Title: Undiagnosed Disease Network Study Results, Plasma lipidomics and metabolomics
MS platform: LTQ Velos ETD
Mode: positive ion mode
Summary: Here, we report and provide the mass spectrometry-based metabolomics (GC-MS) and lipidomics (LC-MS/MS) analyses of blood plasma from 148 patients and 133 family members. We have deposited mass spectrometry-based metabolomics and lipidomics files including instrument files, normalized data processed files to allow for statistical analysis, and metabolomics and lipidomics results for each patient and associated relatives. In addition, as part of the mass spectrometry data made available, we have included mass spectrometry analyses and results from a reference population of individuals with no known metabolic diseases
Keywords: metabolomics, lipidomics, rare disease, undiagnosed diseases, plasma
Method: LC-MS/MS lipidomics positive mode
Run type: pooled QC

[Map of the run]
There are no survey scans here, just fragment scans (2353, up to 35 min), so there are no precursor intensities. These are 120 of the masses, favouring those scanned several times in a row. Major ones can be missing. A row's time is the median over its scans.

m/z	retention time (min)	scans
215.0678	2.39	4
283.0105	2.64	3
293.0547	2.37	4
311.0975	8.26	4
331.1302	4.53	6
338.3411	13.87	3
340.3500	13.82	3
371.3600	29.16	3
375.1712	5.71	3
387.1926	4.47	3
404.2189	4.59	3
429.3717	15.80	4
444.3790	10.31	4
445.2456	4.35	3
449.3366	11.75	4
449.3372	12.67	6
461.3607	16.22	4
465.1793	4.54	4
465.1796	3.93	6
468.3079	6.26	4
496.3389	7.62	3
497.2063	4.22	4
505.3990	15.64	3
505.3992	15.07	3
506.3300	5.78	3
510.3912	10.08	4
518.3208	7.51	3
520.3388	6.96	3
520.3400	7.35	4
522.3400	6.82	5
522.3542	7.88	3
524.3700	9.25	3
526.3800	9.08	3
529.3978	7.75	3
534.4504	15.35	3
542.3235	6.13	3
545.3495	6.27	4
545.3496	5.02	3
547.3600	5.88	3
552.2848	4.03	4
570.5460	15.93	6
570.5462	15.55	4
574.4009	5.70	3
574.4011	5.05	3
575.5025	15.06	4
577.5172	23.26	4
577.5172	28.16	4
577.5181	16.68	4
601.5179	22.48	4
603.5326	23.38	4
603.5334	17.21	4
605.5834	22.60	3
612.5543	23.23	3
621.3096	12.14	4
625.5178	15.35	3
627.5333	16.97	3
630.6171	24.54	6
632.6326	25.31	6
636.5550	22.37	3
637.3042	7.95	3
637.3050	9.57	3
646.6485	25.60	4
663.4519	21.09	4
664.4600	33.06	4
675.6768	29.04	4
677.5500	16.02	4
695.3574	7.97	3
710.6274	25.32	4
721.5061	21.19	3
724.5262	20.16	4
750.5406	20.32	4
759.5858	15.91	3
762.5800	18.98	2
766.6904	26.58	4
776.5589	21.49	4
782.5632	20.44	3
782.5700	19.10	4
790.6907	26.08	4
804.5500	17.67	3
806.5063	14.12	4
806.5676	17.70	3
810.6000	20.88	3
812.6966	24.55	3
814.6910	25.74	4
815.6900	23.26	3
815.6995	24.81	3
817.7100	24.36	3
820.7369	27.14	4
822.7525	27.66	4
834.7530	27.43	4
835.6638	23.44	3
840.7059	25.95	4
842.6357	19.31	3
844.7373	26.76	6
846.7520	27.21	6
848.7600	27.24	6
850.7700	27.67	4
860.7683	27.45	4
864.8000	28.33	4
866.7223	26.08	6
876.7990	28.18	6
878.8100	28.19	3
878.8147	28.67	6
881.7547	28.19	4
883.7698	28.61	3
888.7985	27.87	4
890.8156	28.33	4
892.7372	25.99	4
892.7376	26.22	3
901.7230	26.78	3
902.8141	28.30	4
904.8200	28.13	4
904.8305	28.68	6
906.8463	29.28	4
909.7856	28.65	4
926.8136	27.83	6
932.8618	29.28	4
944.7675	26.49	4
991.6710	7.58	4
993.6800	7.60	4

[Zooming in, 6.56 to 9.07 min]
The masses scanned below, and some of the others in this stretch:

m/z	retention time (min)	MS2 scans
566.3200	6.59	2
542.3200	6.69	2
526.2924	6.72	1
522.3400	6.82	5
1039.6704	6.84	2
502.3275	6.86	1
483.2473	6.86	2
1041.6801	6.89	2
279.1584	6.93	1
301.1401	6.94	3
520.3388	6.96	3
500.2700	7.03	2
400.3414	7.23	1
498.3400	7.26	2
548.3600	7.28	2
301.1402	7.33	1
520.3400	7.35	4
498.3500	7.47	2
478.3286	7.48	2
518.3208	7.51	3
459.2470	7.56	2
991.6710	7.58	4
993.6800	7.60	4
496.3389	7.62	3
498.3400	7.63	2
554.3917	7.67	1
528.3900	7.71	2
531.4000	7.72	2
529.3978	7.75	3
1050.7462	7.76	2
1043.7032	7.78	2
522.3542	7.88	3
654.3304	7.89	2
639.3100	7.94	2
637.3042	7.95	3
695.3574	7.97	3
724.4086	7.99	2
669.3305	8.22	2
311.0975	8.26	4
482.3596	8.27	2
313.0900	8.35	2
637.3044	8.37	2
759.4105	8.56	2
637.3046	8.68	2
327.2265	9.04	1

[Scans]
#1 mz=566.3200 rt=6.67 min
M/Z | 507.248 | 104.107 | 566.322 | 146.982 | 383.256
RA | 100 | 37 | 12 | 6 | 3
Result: Probably LPC 20:4, C28H50NO7P, as [M+Na]+. Confidence 0.89.
Peaks: 104.107 C5H14NO+ | 146.982 C2H5NaO4P+ | 507.248 C25H41NaO7P+ (C3H9N lost) | 566.322 C28H50NNaO7P+ precursor

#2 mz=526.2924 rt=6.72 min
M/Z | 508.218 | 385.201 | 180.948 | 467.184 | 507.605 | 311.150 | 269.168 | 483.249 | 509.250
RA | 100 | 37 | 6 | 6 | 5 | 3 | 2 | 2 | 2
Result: Ion formula probably C27H45NO7P+. This scan alone may not settle the call.

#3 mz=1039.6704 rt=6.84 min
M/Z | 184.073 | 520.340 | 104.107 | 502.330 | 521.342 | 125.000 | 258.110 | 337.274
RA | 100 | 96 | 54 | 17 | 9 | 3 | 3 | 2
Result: Ion formula probably C52H101N2O14P2+. Confidence 0.84. Likely class: Glycerophospholipids.
Peaks: 104.107 C5H14NO+ | 184.073 C5H15NO4P+

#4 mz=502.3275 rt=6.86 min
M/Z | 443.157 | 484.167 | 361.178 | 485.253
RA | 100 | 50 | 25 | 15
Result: Ion formula probably C26H49NO6P+. This scan alone may not settle the call.

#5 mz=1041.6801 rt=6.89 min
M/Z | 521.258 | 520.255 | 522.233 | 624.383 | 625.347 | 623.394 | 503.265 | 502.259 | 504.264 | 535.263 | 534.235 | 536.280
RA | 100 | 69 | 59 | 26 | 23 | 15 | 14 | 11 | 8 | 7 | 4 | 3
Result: Ion formula probably C52H101N2O14P2+. The selected precursor is its M+2 isotope peak.

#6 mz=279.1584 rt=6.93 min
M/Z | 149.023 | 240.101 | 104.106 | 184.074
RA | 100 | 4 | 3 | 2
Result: Tentatively Dibutyl phthalate, CCCCOC(=O)c1ccccc1C(=O)OCCCC or a related isomer (C16H22O4, [M+H]+). Confidence 0.51. Likely class: Benzene and substituted derivatives.
Peaks: 149.023 C8H5O3+ (C8H18O lost)

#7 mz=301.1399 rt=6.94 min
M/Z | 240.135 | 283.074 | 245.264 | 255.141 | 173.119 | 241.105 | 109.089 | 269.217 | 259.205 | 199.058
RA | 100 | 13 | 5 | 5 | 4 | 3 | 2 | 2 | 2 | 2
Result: Ion formula probably C16H22NaO4+. This scan alone may not settle the call. Confidence 0.67.
Peaks: 240.135 C13H20O4+•

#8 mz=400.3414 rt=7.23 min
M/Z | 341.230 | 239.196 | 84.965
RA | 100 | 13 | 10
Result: Composition C23H46NO4+; not identified further. Some main peaks are unassigned, so the spectrum may be mixed.

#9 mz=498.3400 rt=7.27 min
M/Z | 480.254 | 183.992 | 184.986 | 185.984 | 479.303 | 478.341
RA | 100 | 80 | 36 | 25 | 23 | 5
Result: Ion formula probably C27H48NO7+. This scan alone may not settle the call. Some main peaks are unassigned, so the spectrum may be mixed.

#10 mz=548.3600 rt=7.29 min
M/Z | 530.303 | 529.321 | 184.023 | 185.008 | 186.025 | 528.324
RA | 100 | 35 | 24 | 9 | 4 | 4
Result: Ion formula probably C28H53NO7P+. The selected precursor is its M+2 isotope peak.

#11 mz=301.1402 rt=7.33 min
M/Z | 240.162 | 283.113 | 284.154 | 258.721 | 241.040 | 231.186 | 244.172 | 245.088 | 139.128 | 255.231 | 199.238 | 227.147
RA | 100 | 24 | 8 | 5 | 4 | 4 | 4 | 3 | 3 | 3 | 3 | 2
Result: Ion formula probably C16H22NaO4+.

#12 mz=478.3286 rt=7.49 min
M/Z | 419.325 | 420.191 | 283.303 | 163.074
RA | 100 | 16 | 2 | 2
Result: Composition C24H49NO6P+; not identified further. This scan alone may not settle the call.

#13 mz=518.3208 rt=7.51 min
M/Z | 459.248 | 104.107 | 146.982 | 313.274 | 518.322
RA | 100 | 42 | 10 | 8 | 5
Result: Probably LPC 16:0, C24H50NO7P, as [M+Na]+. Confidence 0.73.
Peaks: 104.107 C5H14NO+ | 146.982 C2H5NaO4P+ | 313.274 C19H37O3+ | 459.248 C21H41NaO7P+ (C3H9N lost) | 518.322 C24H50NNaO7P+ precursor

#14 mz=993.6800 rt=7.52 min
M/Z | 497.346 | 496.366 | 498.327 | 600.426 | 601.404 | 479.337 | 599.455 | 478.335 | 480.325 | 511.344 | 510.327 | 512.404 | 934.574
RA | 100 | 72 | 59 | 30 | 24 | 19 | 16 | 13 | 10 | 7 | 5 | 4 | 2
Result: Ion formula probably C48H101N2O14P2+. The selected precursor is its M+2 isotope peak. Confidence 0.57.

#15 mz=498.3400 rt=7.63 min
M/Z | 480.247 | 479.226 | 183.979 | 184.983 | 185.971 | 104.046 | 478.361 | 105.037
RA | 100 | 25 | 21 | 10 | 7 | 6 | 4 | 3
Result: Ion formula probably C27H48NO7+. This scan alone may not settle the call. Some main peaks are unassigned, so the spectrum may be mixed.

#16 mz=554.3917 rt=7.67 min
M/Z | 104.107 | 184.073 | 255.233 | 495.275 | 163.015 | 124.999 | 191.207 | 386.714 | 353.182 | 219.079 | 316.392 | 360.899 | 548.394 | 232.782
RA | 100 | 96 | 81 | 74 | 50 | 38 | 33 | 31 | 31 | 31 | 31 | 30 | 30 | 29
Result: Ion formula probably C26H57N3O7P+. This scan alone may not settle the call. Confidence 0.70.
Peaks: 104.107 C5H14NO+ | 184.073 C5H15NO4P+ | 255.233 C16H31O2+ | 353.182 C14H30N2O6P+

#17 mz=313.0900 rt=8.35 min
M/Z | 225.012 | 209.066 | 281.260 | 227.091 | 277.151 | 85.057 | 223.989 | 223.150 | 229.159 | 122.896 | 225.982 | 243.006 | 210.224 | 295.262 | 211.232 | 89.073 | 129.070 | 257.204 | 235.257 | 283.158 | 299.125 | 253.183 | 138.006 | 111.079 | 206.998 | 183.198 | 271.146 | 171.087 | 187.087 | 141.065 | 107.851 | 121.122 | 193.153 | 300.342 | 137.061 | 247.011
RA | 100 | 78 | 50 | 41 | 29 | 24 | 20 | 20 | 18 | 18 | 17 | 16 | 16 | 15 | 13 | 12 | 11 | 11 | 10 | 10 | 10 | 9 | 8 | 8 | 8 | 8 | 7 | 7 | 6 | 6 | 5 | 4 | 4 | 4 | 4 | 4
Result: Mass differences fit C3H2O3 to 227.091. By mass alone: 171.087 C6H11N4O2+, 141.065 C6H9N2O2+, 129.070 C10H9+.

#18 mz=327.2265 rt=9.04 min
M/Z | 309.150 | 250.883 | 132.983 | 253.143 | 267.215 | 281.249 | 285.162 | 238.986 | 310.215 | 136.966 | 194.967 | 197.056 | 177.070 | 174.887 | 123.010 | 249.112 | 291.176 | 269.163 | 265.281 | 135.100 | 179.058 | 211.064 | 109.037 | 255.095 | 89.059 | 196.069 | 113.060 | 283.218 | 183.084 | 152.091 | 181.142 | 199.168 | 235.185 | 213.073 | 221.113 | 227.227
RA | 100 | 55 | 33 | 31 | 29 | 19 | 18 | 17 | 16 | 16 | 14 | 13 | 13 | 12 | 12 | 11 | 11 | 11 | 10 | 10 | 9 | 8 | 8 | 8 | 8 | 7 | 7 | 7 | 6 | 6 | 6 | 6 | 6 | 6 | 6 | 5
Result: By mass alone: 113.060 C6H9O2+.

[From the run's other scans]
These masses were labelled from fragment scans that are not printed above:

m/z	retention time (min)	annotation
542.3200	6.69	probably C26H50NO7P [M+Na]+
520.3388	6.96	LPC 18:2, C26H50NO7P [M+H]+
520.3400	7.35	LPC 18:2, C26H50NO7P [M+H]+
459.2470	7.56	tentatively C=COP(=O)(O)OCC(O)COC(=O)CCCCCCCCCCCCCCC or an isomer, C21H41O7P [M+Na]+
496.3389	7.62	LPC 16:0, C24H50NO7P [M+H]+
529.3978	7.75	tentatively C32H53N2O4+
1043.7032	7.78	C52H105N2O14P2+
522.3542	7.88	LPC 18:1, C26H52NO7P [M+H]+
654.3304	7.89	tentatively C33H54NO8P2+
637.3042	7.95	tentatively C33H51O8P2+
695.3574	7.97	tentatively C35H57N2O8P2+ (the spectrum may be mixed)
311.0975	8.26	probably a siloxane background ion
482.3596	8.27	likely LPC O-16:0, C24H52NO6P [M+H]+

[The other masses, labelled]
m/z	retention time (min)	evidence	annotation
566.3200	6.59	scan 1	likely LPC 20:4, C28H50NO7P [M+Na]+
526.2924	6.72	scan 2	tentatively C27H45NO7P+
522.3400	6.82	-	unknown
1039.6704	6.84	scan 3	tentatively C52H101N2O14P2+
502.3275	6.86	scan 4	tentatively C26H49NO6P+
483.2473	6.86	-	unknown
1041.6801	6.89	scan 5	perhaps an isotope peak of C52H101N2O14P2+
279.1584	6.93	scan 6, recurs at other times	tentatively Dibutyl phthalate or an isomer, C16H22O4 [M+H]+, usually a lab contaminant (perhaps background, or a peak's tail)
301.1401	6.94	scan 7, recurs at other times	tentatively C16H22NaO4+ (perhaps background, or a peak's tail)
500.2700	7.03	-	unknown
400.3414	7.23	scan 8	probably C23H46NO4+ (the spectrum may be mixed)
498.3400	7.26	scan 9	tentatively C27H48NO7+ (the spectrum may be mixed)
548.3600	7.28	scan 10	perhaps an isotope peak of C28H53NO7P+
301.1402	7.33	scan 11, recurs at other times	tentatively C16H22NaO4+ (perhaps background, or a peak's tail)
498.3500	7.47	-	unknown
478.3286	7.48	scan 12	probably C24H49NO6P+
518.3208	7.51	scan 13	likely LPC 16:0, C24H50NO7P [M+Na]+
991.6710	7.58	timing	probably [2M+H]+ of the molecule that gives 518.3208 (likely LPC 16:0)
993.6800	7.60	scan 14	perhaps an isotope peak of C48H101N2O14P2+
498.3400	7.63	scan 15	tentatively C27H48NO7+ (the spectrum may be mixed)
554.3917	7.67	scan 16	tentatively C26H57N3O7P+
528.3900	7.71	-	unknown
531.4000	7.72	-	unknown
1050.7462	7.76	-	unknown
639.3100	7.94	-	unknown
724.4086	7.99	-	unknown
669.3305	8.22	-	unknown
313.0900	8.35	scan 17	unknown
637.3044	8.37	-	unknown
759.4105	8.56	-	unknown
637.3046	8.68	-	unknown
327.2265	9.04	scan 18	unknown

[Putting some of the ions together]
- At 7.51 min, 2 masses probably come from one molecule, likely LPC 16:0 (C24H50NO7P): 518.3208 [M+Na]+ and 991.6710 [2M+H]+.